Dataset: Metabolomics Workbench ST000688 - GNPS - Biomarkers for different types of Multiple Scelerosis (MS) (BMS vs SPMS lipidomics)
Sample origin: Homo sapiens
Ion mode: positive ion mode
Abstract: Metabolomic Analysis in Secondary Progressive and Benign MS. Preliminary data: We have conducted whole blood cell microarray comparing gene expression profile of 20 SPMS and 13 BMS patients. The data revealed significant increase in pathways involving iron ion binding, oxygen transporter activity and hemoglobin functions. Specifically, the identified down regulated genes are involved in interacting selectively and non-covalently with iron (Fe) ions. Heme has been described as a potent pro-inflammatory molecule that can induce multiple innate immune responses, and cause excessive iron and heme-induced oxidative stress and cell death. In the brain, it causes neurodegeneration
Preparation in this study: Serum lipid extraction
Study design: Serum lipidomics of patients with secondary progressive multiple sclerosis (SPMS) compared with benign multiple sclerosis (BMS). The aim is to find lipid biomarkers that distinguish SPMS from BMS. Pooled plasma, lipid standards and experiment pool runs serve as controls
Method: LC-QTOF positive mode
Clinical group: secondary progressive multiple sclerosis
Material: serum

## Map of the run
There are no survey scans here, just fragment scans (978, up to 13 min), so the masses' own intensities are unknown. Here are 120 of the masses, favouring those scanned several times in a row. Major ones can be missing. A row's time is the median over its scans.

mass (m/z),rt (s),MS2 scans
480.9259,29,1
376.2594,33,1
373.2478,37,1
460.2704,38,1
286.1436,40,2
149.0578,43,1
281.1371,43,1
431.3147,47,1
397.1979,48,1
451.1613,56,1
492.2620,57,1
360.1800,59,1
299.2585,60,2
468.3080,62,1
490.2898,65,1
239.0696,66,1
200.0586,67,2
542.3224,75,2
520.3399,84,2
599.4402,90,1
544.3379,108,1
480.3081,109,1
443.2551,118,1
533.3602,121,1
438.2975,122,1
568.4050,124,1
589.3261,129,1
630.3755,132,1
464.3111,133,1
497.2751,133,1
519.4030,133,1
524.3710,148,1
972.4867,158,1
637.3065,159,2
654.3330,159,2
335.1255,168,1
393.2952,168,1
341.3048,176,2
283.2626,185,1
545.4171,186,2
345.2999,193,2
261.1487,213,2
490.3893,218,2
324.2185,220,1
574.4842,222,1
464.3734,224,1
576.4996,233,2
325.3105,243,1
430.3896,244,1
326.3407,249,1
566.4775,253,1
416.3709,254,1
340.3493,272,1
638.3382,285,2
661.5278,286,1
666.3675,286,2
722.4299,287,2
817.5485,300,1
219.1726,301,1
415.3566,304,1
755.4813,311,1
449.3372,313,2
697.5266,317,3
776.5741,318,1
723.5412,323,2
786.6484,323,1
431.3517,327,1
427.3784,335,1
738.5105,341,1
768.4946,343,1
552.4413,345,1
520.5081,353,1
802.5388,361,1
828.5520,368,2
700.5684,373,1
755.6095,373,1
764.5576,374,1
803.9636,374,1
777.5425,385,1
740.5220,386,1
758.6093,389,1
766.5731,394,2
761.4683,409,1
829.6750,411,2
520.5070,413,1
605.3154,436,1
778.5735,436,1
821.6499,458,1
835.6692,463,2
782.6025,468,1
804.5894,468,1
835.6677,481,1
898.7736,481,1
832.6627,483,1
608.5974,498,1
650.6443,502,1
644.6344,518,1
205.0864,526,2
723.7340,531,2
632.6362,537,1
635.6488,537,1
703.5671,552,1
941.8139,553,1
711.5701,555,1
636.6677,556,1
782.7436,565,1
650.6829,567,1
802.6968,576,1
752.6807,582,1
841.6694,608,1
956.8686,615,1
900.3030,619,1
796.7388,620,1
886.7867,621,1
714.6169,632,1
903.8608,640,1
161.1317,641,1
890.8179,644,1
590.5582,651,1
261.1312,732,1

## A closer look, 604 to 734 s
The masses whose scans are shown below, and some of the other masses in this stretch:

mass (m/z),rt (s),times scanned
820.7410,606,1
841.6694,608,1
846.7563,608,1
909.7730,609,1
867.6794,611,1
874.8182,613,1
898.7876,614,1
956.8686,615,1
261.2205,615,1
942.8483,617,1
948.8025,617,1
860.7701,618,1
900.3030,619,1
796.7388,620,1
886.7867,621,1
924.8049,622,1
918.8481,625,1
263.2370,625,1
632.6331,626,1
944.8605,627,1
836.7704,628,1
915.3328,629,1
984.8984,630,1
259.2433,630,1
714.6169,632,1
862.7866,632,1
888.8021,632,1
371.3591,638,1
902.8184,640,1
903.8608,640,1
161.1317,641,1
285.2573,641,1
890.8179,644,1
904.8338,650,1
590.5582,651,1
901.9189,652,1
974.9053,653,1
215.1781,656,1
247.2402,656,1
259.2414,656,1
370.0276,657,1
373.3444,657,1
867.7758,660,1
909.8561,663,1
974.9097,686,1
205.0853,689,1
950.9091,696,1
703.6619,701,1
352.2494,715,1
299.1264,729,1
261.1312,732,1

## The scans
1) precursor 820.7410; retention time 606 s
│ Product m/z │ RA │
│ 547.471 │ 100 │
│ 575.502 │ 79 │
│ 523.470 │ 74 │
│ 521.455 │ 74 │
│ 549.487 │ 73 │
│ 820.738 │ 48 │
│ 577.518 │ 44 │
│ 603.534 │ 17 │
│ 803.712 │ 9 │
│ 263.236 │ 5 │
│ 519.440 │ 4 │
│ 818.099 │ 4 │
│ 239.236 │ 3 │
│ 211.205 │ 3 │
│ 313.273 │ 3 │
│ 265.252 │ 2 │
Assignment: Level 3: TG 48:2 | C51H94O6 | [M+NH4]+.
Annotated peaks: m/z 263.236 C18H31O+; m/z 521.455 C33H61O4+; m/z 523.470 C33H63O4+; m/z 547.471 C35H63O4+; m/z 549.487 C35H65O4+; m/z 575.502 C37H67O4+; m/z 577.518 C37H69O4+; m/z 603.534 C39H71O4+; m/z 803.712 C51H95O6+ (NH3 lost); m/z 820.738 C51H98NO6+ (precursor)

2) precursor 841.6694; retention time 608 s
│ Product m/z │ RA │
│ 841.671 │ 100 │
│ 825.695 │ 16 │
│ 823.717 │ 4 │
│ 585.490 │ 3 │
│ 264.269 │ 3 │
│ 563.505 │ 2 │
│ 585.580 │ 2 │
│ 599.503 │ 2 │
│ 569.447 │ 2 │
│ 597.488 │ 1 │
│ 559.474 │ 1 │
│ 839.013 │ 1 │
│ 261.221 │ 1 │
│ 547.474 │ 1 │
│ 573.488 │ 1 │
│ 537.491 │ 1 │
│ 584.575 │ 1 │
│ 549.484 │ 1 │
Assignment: Elutes with scan 1, and the two masses fit one molecule, C51H94O6, as [M+NH4]+ there and [M+K]+ here. That would make the ion C51H94KO6+.

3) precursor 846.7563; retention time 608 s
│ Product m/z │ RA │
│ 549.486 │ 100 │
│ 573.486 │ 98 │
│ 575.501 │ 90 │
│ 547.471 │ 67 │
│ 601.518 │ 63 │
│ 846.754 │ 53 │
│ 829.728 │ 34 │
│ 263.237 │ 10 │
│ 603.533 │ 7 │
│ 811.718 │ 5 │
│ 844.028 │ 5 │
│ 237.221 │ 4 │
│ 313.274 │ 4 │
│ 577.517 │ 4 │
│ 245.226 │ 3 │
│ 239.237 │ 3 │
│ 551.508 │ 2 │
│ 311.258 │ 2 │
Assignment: [M+NH4]+ of TG 50:3, C53H96O6 (rule-based lipid annotation).
Annotated peaks: m/z 237.221 C16H29O+; m/z 263.237 C18H31O+; m/z 547.471 C35H63O4+; m/z 549.486 C35H65O4+; m/z 573.486 C37H65O4+; m/z 575.501 C37H67O4+; m/z 601.518 C39H69O4+; m/z 603.533 C39H71O4+; m/z 811.718 C53H95O5+ (H2O + NH3 lost); m/z 829.728 C53H97O6+ (NH3 lost); m/z 846.754 C53H100NO6+ (precursor)

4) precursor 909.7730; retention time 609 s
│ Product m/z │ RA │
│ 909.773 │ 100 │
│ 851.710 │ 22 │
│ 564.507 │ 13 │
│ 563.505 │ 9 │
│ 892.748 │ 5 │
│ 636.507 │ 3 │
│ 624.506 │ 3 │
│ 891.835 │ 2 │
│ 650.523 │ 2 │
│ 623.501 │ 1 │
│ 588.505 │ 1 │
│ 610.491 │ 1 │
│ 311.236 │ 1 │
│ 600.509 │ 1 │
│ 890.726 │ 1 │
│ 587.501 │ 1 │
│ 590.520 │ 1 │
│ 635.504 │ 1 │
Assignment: Best ion formula, uncertain: C58H102NO6+. The selected precursor is its M+1 isotope peak. (p = 0.65)

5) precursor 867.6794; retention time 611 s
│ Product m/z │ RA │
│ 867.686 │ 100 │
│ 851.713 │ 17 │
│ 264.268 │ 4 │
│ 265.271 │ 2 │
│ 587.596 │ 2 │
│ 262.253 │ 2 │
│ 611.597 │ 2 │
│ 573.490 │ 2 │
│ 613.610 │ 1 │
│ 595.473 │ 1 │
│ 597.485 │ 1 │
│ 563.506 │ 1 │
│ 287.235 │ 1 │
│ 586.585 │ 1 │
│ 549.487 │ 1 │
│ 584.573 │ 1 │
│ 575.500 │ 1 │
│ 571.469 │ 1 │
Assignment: Elutes with scan 3, and the two masses fit one molecule, C53H96O6, as [M+NH4]+ there and [M+K]+ here. So this ion is probably C53H96KO6+.

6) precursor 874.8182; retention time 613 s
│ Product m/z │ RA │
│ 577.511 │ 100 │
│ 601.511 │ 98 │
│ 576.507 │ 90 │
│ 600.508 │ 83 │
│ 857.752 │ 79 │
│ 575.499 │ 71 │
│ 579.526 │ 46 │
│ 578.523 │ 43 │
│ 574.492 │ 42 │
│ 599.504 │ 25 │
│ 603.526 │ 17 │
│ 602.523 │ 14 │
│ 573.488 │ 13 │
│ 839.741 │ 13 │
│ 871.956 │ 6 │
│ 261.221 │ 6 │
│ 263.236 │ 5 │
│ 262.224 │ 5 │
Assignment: Best ion formula, uncertain: C56H108NO5+.

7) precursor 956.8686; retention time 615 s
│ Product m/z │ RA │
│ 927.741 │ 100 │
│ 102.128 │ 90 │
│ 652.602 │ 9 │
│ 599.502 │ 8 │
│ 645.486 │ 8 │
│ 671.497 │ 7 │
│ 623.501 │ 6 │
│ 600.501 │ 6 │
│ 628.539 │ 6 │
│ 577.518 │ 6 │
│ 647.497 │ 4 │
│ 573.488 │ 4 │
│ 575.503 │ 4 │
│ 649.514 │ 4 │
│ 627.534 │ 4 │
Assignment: Best ion formula, uncertain: C61H114NO6+.

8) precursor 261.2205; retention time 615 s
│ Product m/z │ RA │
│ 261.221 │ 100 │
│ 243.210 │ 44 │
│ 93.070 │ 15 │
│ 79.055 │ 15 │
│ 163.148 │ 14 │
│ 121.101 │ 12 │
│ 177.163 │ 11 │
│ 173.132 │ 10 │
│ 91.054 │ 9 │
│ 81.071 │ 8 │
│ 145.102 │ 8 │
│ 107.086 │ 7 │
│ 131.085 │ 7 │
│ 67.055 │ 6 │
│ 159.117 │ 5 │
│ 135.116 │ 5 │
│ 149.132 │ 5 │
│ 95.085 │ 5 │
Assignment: A weak lead: FA 18:3, C18H30O2, [M+H-H2O]+. (p = 0.63).
Annotated peaks: m/z 67.055 C5H7+ (C13H22O lost); m/z 81.071 C6H9+ (C12H20O lost); m/z 91.054 C7H7+ (C11H22O lost); m/z 93.070 C7H9+ (C11H20O lost); m/z 95.085 C7H11+ (C11H18O lost); m/z 107.086 C8H11+ (C10H18O lost); m/z 121.101 C9H13+ (C9H16O lost); m/z 131.085 C10H11+ (C8H18O lost); m/z 135.116 C10H15+ (C8H14O lost); m/z 145.102 C11H13+ (C7H16O lost); m/z 149.132 C11H17+ (C7H12O lost); m/z 159.117 C12H15+ (C6H14O lost); m/z 163.148 C12H19+ (C6H10O lost); m/z 173.132 C13H17+ (C5H12O lost); m/z 177.163 C13H21+ (C5H8O lost); m/z 243.210 C18H27+ (H2O lost); m/z 261.221 C18H29O+ (precursor)

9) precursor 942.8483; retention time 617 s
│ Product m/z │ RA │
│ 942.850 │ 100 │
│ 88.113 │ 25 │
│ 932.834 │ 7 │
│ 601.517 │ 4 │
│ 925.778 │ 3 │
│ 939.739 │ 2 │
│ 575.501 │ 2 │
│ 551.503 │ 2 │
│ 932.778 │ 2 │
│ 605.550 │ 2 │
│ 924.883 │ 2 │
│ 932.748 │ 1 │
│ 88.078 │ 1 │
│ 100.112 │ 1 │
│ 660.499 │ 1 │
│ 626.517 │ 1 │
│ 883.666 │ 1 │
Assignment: Best ion formula, uncertain: C60H112NO6+. A better scan would help confirm this. (p = 0.75).
Annotated peaks: m/z 551.503 C35H67O4+; m/z 575.501 C37H67O4+; m/z 601.517 C39H69O4+; m/z 605.550 C39H73O4+; m/z 942.850 C60H112NO6+ (precursor)

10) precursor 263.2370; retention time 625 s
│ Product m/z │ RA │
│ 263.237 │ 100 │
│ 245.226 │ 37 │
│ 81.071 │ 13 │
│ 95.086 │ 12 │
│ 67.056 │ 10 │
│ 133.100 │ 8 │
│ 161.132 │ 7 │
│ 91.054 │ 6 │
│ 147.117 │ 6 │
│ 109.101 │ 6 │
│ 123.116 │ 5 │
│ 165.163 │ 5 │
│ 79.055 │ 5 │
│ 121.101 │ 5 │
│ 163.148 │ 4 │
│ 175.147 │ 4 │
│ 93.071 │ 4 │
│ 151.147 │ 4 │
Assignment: Ion formula C18H31O+; adduct and structure open. (p = 1.00). Likely class: Fatty Acyls.
Annotated peaks: m/z 79.055 C6H7+ (C12H24O lost); m/z 91.054 C7H7+ (C11H24O lost); m/z 93.071 C7H9+ (C11H22O lost); m/z 95.086 C7H11+ (C11H20O lost); m/z 109.101 C8H13+ (C10H18O lost); m/z 121.101 C9H13+ (C9H18O lost); m/z 123.116 C9H15+ (C9H16O lost); m/z 133.100 C10H13+ (C8H18O lost); m/z 147.117 C11H15+ (C7H16O lost); m/z 151.147 C11H19+ (C7H12O lost); m/z 161.132 C12H17+ (C6H14O lost); m/z 163.148 C12H19+ (C6H12O lost); m/z 165.163 C12H21+ (C6H10O lost); m/z 175.147 C13H19+ (C5H12O lost); m/z 245.226 C18H29+ (H2O lost); m/z 263.237 C18H31O+ (precursor)

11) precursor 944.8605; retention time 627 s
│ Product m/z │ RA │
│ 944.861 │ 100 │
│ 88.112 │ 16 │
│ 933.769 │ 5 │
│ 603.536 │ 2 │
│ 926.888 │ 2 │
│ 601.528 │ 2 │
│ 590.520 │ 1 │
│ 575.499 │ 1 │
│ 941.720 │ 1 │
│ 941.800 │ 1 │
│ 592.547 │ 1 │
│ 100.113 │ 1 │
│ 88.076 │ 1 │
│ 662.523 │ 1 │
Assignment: Best ion formula, uncertain: C60H114NO6+. A better scan would help confirm this. (p = 0.72).
Annotated peaks: m/z 575.499 C37H67O4+; m/z 603.536 C39H71O4+; m/z 944.861 C60H114NO6+ (precursor)

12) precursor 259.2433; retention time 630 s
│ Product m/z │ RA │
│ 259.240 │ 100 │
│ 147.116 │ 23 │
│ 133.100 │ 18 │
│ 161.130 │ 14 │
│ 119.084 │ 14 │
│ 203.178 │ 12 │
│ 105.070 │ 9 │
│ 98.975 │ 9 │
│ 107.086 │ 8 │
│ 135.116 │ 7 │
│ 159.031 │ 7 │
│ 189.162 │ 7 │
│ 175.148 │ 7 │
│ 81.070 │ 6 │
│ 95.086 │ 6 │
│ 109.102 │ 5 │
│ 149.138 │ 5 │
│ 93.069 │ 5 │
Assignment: Best ion formula, uncertain: C19H31+. (p = 0.69).
Ranked candidates for C19H32O [M+H-H2O]+: CCCC=CCC=CCC=CC=CC(O)CCCCC (in silico), p=7%; CCCC=CCC=CC=CC(O)CC=CCCCCC (in silico), p=3%; not listed, p=90%
Annotated peaks: m/z 81.070 C6H9+ (C13H22 lost); m/z 93.069 C7H9+ (C12H22 lost); m/z 95.086 C7H11+ (C12H20 lost); m/z 105.070 C8H9+ (C11H22 lost); m/z 107.086 C8H11+ (C11H20 lost); m/z 119.084 C9H11+ (C10H20 lost); m/z 135.116 C10H15+ (C9H16 lost); m/z 147.116 C11H15+ (C8H16 lost); m/z 175.148 C13H19+ (C6H12 lost); m/z 189.162 C14H21+ (C5H10 lost); m/z 203.178 C15H23+ (C4H8 lost); m/z 259.240 C19H31+ (precursor)

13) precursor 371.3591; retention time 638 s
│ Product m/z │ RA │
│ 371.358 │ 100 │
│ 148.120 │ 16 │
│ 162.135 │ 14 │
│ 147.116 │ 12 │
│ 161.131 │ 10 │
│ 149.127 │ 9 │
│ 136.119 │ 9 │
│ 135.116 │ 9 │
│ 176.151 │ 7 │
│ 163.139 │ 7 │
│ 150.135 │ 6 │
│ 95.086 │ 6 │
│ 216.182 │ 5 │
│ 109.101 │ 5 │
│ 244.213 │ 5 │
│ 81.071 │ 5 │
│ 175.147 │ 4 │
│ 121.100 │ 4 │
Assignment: Best ion formula, uncertain: C27H45+. The selected precursor is its M+2 isotope peak.

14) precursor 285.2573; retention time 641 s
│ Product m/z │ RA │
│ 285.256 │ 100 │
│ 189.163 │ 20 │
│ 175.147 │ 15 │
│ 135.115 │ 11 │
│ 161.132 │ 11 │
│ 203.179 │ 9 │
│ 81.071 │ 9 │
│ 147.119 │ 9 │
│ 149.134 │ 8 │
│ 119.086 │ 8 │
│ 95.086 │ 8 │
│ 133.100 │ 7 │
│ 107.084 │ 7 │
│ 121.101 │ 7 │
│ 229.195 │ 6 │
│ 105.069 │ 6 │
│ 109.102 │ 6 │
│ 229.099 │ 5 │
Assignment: Tentatively pregnanediol, CC(O)C1CCC2C3CCC4CC(O)CCC4(C)C3CCC12C (C21H36O2, [M+H-2H2O]+). (p = 0.52).
Ranked candidates for C21H36O2 [M+H-2H2O]+: pregnanediol, CC(O)C1CCC2C3CCC4CC(O)CCC4(C)C3CCC12C, p=52%; not listed, p=48%
Annotated peaks: m/z 81.071 C6H9+; m/z 95.086 C7H11+ (C14H22 lost); m/z 105.069 C8H9+ (C13H24 lost); m/z 107.084 C8H11+ (C13H22 lost); m/z 109.102 C8H13+ (C13H20 lost); m/z 119.086 C9H11+ (C12H22 lost); m/z 121.101 C9H13+ (C12H20 lost); m/z 133.100 C10H13+ (C11H20 lost); m/z 161.132 C12H17+ (C9H16 lost); m/z 175.147 C13H19+ (C8H14 lost); m/z 189.163 C14H21+ (C7H12 lost); m/z 203.179 C15H23+ (C6H10 lost); m/z 229.195 C17H25+ (C4H8 lost); m/z 285.256 C21H33+ (precursor)

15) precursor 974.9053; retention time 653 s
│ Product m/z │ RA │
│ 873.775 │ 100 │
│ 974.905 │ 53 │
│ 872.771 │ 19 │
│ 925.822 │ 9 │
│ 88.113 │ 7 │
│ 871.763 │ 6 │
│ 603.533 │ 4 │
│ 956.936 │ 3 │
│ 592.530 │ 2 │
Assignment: Best ion formula, uncertain: C62H118NO6+. The selected precursor is its M+2 isotope peak. (p = 0.56)

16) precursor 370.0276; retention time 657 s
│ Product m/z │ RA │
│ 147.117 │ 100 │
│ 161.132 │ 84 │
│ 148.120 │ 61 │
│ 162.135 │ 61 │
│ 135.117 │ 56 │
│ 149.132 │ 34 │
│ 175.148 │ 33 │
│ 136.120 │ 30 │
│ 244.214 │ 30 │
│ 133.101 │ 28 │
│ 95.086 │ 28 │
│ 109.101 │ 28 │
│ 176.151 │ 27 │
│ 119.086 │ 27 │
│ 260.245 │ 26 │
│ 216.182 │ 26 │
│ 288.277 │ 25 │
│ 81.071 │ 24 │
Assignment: Low-mass fragments fit 161.132 C12H17+, 149.132 C11H17+, 147.117 C11H15+, 135.117 C10H15+, 133.101 C10H13+, 119.086 C9H11+, 109.101 C8H13+, 95.086 C7H11+.

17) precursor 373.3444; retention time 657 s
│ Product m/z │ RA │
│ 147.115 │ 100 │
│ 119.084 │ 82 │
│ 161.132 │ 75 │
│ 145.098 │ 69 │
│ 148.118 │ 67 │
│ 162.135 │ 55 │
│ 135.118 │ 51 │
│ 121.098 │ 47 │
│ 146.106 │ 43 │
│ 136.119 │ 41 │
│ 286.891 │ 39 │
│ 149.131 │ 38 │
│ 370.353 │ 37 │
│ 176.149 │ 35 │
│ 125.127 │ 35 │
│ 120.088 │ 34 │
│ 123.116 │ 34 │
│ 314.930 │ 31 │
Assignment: Low-mass fragments fit 161.132 C12H17+.

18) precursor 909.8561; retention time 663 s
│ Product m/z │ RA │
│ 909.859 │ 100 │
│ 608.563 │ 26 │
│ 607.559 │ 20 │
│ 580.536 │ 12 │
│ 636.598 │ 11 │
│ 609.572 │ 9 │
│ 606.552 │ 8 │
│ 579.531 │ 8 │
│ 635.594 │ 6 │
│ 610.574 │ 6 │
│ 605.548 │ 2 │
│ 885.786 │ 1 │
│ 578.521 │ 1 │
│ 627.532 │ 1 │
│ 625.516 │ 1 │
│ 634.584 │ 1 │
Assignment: Best ion formula, uncertain: C56H113N2O6+. This ion alone may not settle the call. (p = 0.89).
Annotated peaks: m/z 579.531 C37H71O4+; m/z 605.548 C34H73N2O6+; m/z 608.563 C38H74NO4+; m/z 610.574 C38H76NO4+; m/z 627.532 C36H71N2O6+; m/z 635.594 C41H79O4+; m/z 909.859 C56H113N2O6+ (precursor)

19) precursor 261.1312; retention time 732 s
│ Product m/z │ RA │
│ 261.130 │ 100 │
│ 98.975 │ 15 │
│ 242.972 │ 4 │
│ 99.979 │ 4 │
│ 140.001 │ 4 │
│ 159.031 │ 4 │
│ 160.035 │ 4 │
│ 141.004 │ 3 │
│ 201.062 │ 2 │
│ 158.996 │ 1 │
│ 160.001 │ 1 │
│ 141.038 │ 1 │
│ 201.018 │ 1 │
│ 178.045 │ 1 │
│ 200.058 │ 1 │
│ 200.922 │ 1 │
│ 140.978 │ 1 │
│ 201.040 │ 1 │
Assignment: Probably not a sample metabolite as such: calcium adduct ion, CaC10H25N2OS+. (p = 0.51)

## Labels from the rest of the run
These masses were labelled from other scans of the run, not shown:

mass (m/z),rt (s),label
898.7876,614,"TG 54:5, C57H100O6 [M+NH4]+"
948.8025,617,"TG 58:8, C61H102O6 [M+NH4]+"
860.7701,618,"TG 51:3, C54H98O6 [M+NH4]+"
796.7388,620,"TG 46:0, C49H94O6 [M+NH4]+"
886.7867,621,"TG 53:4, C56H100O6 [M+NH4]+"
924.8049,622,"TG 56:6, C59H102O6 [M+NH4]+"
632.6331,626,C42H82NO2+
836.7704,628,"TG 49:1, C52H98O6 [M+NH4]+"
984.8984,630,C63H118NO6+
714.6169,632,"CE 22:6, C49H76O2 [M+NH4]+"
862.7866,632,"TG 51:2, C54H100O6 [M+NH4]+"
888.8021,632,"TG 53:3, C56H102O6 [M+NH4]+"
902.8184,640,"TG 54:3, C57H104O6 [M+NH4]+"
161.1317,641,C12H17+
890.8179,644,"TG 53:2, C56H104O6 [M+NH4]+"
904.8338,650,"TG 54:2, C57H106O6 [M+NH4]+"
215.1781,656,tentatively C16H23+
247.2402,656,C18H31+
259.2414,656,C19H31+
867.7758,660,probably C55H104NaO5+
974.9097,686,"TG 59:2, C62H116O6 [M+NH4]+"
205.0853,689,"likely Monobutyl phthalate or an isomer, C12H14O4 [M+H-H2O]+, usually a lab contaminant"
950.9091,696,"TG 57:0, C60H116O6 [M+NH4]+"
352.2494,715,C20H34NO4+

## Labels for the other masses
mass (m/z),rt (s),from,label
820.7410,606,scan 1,"TG 48:2, C51H94O6 [M+NH4]+"
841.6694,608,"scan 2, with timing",probably [M+K]+ of the molecule that gives 820.7410 (TG 48:2)
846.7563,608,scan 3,"TG 50:3, C53H96O6 [M+NH4]+"
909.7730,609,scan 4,perhaps an isotope peak of C58H102NO6+
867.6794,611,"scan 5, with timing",probably [M+K]+ of the molecule that gives 846.7563 (TG 50:3)
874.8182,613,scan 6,tentatively C56H108NO5+
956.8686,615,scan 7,tentatively C61H114NO6+
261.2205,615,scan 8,"tentatively FA 18:3, C18H30O2 [M+H-H2O]+"
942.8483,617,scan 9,tentatively C60H112NO6+
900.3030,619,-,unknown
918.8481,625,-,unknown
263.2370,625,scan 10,C18H31O+
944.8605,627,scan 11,tentatively C60H114NO6+
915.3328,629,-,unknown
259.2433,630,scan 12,tentatively C19H31+
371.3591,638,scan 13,perhaps an isotope peak of C27H45+
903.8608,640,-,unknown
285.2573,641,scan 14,"tentatively pregnanediol, C21H36O2 [M+H-2H2O]+"
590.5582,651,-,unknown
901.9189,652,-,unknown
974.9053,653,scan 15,perhaps an isotope peak of C62H118NO6+
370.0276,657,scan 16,unknown
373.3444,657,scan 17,unknown
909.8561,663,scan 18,tentatively C56H113N2O6+
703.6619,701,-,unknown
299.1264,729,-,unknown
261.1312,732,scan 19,probably a calcium adduct ion

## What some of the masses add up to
- At 606 s, 2 masses probably come from one molecule, TG 48:2 (C51H94O6): 820.7410 [M+NH4]+ and 841.6694 [M+K]+.
- At 608 s, 2 masses probably come from one molecule, TG 50:3 (C53H96O6): 846.7563 [M+NH4]+ and 867.6794 [M+K]+.